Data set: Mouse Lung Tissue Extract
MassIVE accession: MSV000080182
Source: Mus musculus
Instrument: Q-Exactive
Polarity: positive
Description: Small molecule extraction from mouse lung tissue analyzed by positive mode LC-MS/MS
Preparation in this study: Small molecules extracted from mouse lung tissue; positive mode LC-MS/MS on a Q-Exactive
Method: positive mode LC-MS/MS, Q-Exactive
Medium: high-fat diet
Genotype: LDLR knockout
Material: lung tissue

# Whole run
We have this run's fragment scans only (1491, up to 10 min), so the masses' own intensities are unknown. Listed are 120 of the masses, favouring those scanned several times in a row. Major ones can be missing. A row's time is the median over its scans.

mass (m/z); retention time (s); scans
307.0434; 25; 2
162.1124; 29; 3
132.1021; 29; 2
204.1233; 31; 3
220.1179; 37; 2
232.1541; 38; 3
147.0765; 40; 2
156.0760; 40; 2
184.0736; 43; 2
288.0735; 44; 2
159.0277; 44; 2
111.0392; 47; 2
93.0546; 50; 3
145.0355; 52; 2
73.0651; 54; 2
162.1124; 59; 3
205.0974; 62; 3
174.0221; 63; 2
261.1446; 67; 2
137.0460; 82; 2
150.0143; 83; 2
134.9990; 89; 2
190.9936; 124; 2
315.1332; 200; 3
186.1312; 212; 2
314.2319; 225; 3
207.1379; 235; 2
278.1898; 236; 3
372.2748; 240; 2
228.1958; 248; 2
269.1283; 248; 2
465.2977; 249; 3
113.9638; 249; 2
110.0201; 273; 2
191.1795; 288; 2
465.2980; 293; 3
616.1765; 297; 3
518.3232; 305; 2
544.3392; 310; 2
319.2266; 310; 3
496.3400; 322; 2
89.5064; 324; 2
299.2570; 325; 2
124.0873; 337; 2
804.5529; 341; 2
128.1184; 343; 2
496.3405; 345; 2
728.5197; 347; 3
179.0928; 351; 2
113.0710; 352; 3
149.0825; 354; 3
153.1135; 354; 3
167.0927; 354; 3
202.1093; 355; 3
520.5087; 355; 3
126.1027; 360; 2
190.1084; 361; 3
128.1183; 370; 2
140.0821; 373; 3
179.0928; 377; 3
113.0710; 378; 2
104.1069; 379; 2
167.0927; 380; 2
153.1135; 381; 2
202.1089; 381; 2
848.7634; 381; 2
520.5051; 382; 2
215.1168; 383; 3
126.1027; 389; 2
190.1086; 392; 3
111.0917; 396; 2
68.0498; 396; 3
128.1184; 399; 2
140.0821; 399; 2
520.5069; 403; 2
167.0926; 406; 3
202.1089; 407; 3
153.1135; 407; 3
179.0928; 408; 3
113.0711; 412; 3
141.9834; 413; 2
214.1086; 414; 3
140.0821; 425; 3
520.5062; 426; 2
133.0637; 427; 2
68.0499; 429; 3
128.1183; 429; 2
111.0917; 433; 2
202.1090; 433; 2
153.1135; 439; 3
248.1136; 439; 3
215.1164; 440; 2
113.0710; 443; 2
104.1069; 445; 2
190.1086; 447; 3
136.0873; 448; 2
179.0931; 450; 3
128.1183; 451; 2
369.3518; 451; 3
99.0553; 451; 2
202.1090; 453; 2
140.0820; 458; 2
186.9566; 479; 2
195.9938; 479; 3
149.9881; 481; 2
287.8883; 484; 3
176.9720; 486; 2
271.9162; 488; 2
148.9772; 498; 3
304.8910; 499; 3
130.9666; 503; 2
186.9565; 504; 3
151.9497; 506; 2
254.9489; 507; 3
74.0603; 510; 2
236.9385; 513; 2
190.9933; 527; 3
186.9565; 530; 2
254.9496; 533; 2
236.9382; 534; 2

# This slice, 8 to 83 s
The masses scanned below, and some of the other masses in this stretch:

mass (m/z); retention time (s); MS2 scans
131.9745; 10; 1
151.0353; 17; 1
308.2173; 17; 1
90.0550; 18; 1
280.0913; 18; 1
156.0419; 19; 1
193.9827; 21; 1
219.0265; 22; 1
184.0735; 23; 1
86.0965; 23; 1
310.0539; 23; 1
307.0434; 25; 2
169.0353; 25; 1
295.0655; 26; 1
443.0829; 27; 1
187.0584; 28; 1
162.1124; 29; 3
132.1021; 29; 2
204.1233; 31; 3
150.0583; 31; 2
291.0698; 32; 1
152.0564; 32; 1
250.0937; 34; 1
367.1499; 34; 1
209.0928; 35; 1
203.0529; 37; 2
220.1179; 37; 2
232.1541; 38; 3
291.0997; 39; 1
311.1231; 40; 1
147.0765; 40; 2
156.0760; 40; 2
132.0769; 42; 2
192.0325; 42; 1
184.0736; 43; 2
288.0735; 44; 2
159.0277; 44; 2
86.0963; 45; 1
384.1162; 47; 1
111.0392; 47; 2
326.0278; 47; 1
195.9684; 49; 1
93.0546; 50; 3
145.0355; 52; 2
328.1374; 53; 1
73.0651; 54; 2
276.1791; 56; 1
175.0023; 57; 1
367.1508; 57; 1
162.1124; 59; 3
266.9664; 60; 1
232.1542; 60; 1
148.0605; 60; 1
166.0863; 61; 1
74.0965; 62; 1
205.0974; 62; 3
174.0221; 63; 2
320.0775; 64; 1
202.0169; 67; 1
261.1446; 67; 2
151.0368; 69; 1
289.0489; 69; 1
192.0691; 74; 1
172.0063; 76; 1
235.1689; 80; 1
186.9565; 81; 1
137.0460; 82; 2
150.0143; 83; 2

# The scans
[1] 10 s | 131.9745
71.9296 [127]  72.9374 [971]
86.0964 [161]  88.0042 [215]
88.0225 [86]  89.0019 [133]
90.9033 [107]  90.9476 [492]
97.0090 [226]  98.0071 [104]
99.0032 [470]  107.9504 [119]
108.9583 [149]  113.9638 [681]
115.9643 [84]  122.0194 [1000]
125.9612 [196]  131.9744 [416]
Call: Reads as inorganic or metal-containing ion.

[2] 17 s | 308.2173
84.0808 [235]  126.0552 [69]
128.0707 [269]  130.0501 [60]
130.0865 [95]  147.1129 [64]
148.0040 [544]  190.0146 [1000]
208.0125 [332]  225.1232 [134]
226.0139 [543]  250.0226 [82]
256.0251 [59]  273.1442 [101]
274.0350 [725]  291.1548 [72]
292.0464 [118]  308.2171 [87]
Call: By mass alone: 84.0808 C5H10N+. No formula scored well. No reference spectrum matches.

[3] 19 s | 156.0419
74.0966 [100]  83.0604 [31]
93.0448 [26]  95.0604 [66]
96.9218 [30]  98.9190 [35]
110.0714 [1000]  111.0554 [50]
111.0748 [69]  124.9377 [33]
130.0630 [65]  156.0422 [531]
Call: No formula scored well. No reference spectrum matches.

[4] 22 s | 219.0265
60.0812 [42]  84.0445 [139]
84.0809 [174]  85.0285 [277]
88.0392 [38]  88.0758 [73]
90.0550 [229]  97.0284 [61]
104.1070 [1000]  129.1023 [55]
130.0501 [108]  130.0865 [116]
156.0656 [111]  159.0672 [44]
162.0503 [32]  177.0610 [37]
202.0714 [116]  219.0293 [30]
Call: By mass alone: 130.0501 C5H8NO3+, 90.0550 C3H8NO2+, 85.0285 C4H5O2+, 84.0445 C4H6NO+. No formula scored well. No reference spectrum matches.

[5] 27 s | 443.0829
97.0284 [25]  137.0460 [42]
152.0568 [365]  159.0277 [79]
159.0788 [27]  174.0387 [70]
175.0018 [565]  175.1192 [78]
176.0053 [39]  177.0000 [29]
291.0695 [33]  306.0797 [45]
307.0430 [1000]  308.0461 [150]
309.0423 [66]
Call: No formula scored well. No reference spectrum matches.

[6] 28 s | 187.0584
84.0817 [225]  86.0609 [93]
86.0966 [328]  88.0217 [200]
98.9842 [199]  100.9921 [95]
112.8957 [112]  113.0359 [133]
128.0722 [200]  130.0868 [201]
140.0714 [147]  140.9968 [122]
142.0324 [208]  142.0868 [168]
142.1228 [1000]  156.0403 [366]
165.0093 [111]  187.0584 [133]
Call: No formula scored well. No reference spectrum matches.

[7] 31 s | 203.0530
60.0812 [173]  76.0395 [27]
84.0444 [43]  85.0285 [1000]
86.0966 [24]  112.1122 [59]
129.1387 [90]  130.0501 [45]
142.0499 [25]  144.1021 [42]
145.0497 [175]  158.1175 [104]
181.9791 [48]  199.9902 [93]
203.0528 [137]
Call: Ion formula probably C6H12NaO6+.
Peaks: 203.0528 C6H12NaO6+ precursor; 145.0497 C6H9O4+; 85.0285 C4H5O2+

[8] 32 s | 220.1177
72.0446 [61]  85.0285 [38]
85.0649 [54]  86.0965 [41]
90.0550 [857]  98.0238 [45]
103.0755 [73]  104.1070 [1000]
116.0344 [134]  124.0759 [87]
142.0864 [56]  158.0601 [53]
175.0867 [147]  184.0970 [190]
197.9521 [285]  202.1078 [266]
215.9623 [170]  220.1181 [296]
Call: Tentatively pantothenic acid, CC(C)(CO)C(O)C(=O)NCCC(=O)O (C9H17NO5, [M+H]+).
Peaks: 220.1181 C9H18NO5+ precursor; 202.1078 C9H16NO4+ loss of H2O; 184.0970 C9H14NO3+ loss of 2 H2O; 142.0864 C7H12NO2+ loss of C2H6O3; 124.0759 C7H10NO+; 116.0344 C4H6NO3+; 104.1070 C5H14NO+; 103.0755 C5H11O2+; 98.0238 C4H4NO2+; 90.0550 C3H8NO2+; 86.0965 C5H12N+; 85.0649 C5H9O+; 72.0446 C3H6NO+
Candidates for C9H17NO5 [M+H]+, with the chance of each: pantothenic acid, CC(C)(CO)C(O)C(=O)NCCC(=O)O: 0.64; CC(C)(CO)C(O)C(=O)OCCC(N)=O: 0.09; 3-[(2,4-dihydroxy-4-methylpentanoyl)amino]propanoic acid, CC(C)(O)CC(O)C(=O)NCCC(=O)O: 0.05; CC(O)C(C)(CO)C(=O)NCCC(=O)O (in silico): 0.03; something else: 0.19

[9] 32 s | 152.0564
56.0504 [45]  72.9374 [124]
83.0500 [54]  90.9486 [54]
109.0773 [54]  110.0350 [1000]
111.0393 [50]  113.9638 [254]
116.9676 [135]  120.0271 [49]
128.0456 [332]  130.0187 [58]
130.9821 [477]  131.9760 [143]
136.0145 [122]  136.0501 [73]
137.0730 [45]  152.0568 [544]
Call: Composition C5H6N5O+; not identified further. This scan alone may not settle the call. Much of the strong signal is not assigned to this ion.

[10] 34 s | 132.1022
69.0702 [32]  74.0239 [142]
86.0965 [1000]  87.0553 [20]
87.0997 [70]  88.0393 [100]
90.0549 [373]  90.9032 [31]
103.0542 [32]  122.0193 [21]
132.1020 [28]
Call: Tentatively Leucine, CC(C)CC(N)C(=O)O or a related isomer (C6H13NO2, [M+H]+).
Peaks: 132.1020 C6H14NO2+ precursor; 90.0549 C3H8NO2+ loss of C3H6; 88.0393 C3H6NO2+ loss of C3H8; 86.0965 C5H12N+ loss of CH2O2; 74.0239 C2H4NO2+ loss of C4H10

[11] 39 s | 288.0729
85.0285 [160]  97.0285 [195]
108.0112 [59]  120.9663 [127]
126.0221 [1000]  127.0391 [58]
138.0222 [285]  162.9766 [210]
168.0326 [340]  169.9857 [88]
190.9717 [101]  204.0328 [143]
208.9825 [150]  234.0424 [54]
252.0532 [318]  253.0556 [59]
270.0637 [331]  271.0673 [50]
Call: Likely formula C8H17NO8S ([M+H]+, ion C8H18NO8S+). This scan alone may not settle the call.
Peaks: 270.0637 C8H16NO7S+ loss of H2O; 252.0532 C8H14NO6S+ loss of 2 H2O; 234.0424 C8H12NO5S+ loss of 3 H2O; 204.0328 C7H10NO4S+; 168.0326 C4H10NO4S+; 138.0222 C3H8NO3S+; 127.0391 C6H7O3+; 126.0221 C2H8NO3S+; 108.0112 C2H6NO2S+; 97.0285 C5H5O2+; 85.0285 C4H5O2+
Candidates for C8H17NO8S [M+H]+, with the chance of each: O=C(CNCCS(=O)(=O)O)C(O)C(O)C(O)CO: 0.17; O=CC(NCCS(=O)(=O)O)C(O)C(O)C(O)CO (in silico): 0.09; something else: 0.74

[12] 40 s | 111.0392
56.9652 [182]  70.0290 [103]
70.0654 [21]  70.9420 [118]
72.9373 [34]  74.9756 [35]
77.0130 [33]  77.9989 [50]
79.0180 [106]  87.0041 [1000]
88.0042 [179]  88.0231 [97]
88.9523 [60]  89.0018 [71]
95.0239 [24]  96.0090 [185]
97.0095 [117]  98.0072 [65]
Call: No formula scored well. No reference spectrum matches.

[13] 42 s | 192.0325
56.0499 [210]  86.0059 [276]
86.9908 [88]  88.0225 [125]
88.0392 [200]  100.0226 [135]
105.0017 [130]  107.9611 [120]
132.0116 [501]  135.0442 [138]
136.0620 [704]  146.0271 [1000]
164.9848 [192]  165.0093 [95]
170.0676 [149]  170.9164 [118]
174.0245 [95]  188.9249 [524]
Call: Tentatively 2-(carboxymethyl)-1,3-thiazolidine-4-carboxylic acid, O=C(O)CC1NC(C(=O)O)CS1 (C6H9NO4S, [M+H]+).
Peaks: 146.0271 C5H8NO2S+ loss of CH2O2; 132.0116 C4H6NO2S+ loss of C2H4O2; 105.0017 C3H5O2S+ loss of C3H5NO2; 100.0226 C4H6NS+ loss of C2H4O4; 88.0392 C3H6NO2+; 88.0225 C3H6NS+; 86.9908 C3H3OS+; 86.0059 C3H4NS+; 56.0499 C3H6N+
Candidates for C6H9NO4S [M+H]+, with the chance of each: 2-(carboxymethyl)-1,3-thiazolidine-4-carboxylic acid, O=C(O)CC1NC(C(=O)O)CS1: 0.55; something else: 0.45

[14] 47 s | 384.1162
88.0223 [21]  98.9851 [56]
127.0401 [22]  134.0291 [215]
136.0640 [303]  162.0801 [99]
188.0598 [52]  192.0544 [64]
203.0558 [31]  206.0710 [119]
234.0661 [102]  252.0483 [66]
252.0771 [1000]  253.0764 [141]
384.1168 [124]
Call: [M+H]+ of C14H17N5O8: S-N6-succinyladenosine, O=C(O)CC(Nc1ncnc2c1ncn2C1OC(CO)C(O)C1O)C(=O)O. Much of the strong signal is not assigned to this ion.

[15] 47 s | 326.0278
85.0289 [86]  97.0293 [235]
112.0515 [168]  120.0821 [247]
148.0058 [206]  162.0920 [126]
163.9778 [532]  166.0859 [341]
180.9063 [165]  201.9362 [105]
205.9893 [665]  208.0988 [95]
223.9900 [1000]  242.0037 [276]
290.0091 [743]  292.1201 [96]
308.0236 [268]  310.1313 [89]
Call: Elutes with scan 11, and together they fit one molecule, C8H17NO8S, as [M+H]+ there and [M+K]+ here. Going by this scan only: Reads as metal adduct ion.

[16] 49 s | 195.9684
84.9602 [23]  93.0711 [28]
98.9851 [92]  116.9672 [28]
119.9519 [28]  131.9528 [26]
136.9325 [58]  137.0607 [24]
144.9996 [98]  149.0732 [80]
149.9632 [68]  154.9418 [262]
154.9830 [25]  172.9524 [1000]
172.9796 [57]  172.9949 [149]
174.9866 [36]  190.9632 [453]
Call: Reads as inorganic or metal-containing ion.

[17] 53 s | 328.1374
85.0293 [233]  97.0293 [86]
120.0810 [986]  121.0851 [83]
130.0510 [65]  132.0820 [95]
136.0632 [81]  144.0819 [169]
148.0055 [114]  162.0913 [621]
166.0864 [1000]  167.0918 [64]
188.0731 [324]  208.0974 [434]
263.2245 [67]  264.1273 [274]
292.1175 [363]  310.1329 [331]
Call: Likely formula C15H21NO7 ([M+H]+, ion C15H22NO7+).
Peaks: 292.1175 C15H18NO5+ loss of 2 H2O; 208.0974 C11H14NO3+; 166.0864 C9H12NO2+; 162.0913 C10H12NO+; 144.0819 C10H10N+; 132.0820 C9H10N+; 130.0510 C5H8NO3+; 120.0810 C8H10N+; 97.0293 C5H5O2+; 85.0293 C4H5O2+
Candidates for C15H21NO7 [M+H]+, with the chance of each: O=C(O)C(Cc1ccccc1)NC1OC(CO)C(O)C(O)C1O (in silico): 0.15; O=CC(NC(Cc1ccccc1)C(=O)O)C(O)C(O)C(O)CO: 0.03; something else: 0.82

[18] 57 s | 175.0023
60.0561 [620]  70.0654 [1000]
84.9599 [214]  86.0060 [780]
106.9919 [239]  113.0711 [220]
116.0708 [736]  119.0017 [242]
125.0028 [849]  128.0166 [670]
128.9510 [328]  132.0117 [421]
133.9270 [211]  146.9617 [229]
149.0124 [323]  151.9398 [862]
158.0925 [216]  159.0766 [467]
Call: No formula scored well. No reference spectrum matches.

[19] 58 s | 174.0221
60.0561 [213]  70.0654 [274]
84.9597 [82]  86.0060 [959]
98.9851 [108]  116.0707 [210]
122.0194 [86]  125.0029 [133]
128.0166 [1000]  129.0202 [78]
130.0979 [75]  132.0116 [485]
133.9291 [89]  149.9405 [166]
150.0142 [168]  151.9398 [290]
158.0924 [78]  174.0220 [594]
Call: Likely formula C6H7NO3S ([M+H]+, ion C6H8NO3S+).
Peaks: 174.0220 C6H8NO3S+ precursor; 132.0116 C4H6NO2S+ loss of C2H2O; 128.0166 C5H6NOS+ loss of CH2O2; 86.0060 C3H4NS+ loss of C3H4O3; 70.0654 C4H8N+
Candidates for C6H7NO3S [M+H]+, with the chance of each: CC(=O)C1=NC(C(=O)O)CS1 (in silico): 0.13; 7-oxo-4-thia-1-azabicyclo[3.2.0]heptane-3-carboxylic acid, O=C(O)C1CN2C(=O)CC2S1: 0.09; 7-oxo-4-thia-1-azabicyclo[3.2.0]heptane-2-carboxylic acid, O=C(O)C1CSC2CC(=O)N21: 0.09; 7-oxo-3-thia-1-azabicyclo[3.2.0]heptane-2-carboxylic acid, O=C(O)C1SCC2CC(=O)N21: 0.05; something else: 0.64

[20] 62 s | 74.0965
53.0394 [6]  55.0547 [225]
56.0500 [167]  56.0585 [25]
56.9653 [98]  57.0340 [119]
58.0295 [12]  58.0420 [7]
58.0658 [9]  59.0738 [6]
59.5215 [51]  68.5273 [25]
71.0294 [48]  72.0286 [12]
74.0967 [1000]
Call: Ion formula probably C4H12N+.

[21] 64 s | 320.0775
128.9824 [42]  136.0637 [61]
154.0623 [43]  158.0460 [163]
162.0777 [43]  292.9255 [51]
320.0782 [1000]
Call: Tentatively 5'-methylthioadenosine, CSCC1OC(n2cnc3c(N)ncnc32)C(O)C1O (C11H15N5O3S, [M+Na]+). This scan alone may not settle the call.
Peaks: 320.0782 C11H15N5NaO3S+ precursor; 162.0777 C7H8N5+; 158.0460 C7H4N5+; 136.0637 C7H8N2O+•
Candidates for C11H15N5O3S [M+Na]+, with the chance of each: 5'-methylthioadenosine, CSCC1OC(n2cnc3c(N)ncnc32)C(O)C1O: 0.50; CSC1C(O)C(CO)OC1n1cnc2c(N)ncnc21: 0.03; something else: 0.47

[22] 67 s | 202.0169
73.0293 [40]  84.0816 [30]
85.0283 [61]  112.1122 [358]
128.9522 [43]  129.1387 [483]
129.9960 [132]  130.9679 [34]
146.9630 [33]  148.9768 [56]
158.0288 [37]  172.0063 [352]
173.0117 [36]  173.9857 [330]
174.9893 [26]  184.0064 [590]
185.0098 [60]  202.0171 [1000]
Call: Ion formula probably C7H8NO4S+.
Peaks: 202.0171 C7H8NO4S+ precursor; 184.0064 C7H6NO3S+ loss of H2O; 173.9857 C5H4NO4S+ loss of C2H4; 172.0063 C6H6NO3S+ loss of CH2O; 129.9960 C4H4NO2S+ loss of C3H4O2; 85.0283 C4H5O2+; 73.0293 C3H5O2+

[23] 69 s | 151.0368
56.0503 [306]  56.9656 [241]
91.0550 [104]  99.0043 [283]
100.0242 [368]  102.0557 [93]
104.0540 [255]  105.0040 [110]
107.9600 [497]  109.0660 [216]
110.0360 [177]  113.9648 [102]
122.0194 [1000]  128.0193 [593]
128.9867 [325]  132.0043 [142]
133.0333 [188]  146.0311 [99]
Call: No formula scored well. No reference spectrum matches.

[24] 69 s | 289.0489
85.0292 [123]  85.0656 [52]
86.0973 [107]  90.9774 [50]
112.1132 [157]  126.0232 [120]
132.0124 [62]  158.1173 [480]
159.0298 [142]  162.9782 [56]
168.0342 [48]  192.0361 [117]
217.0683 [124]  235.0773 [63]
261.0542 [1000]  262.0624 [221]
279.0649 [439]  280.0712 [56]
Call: Neutral losses: CO to 261.0542. By mass alone: 86.0973 C5H12N+, 85.0656 C5H9O+, 85.0292 C4H5O2+. No formula scored well. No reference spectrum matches.

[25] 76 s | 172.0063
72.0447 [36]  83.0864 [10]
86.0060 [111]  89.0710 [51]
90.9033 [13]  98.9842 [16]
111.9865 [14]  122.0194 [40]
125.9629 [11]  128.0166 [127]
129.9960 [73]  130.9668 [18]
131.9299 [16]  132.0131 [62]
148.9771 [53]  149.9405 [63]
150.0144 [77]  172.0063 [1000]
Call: Likely formula C6H5NO3S ([M+H]+, ion C6H6NO3S+).

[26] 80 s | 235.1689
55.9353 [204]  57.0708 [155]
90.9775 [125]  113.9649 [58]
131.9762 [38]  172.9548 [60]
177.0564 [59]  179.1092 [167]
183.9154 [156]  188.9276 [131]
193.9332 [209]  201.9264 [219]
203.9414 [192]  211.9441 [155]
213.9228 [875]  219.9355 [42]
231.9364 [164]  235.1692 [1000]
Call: Ion formula probably C15H23O2+. The call may need more than this one scan. Much of the strong signal is not assigned to this ion.

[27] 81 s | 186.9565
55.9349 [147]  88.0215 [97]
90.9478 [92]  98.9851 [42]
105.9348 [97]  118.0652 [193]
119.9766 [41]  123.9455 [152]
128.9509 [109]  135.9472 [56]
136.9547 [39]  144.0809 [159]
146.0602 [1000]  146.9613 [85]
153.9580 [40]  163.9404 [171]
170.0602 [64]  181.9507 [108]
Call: Likely iron adduct ion: FeC4H5NO4+.

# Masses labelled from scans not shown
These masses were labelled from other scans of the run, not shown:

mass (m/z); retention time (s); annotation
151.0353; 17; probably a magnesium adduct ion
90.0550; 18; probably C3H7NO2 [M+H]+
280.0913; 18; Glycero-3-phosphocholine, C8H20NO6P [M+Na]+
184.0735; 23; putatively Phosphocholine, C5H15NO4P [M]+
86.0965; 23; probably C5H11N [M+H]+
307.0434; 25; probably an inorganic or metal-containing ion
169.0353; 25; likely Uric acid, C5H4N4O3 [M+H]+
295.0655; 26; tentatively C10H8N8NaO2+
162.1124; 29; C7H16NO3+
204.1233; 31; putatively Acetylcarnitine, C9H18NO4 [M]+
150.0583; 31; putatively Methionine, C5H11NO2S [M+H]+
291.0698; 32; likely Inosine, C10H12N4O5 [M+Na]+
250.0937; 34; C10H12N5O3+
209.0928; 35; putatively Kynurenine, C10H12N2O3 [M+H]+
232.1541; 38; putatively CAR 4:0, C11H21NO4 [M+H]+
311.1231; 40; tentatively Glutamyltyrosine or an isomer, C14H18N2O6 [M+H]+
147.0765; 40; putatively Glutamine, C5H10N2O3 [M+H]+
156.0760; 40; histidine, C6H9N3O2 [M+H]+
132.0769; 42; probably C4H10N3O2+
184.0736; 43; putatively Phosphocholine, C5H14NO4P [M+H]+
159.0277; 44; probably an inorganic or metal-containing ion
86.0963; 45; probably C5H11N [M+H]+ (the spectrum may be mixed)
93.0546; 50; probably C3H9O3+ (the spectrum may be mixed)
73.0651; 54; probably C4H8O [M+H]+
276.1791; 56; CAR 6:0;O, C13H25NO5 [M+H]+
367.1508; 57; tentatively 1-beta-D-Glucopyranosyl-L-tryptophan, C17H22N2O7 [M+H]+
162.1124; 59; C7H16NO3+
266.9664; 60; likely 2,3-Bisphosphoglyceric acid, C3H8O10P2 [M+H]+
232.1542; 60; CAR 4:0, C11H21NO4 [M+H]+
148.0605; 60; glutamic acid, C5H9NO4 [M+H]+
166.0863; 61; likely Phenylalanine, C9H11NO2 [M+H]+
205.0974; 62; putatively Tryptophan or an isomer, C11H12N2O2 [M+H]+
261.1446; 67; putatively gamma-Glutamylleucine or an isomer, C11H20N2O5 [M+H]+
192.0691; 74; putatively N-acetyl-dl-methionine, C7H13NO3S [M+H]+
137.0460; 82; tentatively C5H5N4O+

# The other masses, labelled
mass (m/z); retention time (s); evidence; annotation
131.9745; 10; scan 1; probably an inorganic or metal-containing ion
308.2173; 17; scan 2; no label
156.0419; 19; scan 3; no label
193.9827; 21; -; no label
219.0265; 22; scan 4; no label
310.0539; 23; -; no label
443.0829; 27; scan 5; no label
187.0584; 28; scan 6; no label
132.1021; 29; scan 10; tentatively Leucine or an isomer, C6H13NO2 [M+H]+
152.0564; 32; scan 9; probably C5H6N5O+ (the spectrum may be mixed)
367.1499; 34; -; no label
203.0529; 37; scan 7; tentatively C6H12NaO6+
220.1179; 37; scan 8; tentatively pantothenic acid, C9H17NO5 [M+H]+
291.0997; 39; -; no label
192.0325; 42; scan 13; tentatively 2-(carboxymethyl)-1,3-thiazolidine-4-carboxylic acid, C6H9NO4S [M+H]+
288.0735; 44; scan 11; probably C8H17NO8S [M+H]+
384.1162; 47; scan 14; likely S-N6-succinyladenosine, C14H17N5O8 [M+H]+ (the spectrum may be mixed)
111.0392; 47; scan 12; no label
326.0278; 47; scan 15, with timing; probably [M+K]+ of the molecule that gives 288.0735 (C8H17NO8S)
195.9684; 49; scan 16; probably an inorganic or metal-containing ion
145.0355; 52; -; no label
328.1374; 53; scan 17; probably C15H21NO7 [M+H]+
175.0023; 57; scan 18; no label
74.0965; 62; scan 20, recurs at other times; tentatively C4H12N+ (perhaps background, or a peak's tail)
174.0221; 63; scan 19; probably C6H7NO3S [M+H]+
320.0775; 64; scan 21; tentatively 5'-methylthioadenosine, C11H15N5O3S [M+Na]+
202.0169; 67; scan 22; tentatively C7H8NO4S+
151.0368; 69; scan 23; no label
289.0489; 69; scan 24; no label
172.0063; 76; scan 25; probably C6H5NO3S [M+H]+
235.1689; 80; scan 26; tentatively C15H23O2+ (the spectrum may be mixed)
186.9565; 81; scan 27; probably an iron adduct ion
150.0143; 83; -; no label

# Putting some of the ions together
- At 44 s, 2 masses probably come from one molecule, C8H17NO8S: 288.0735 [M+H]+ and 326.0278 [M+K]+.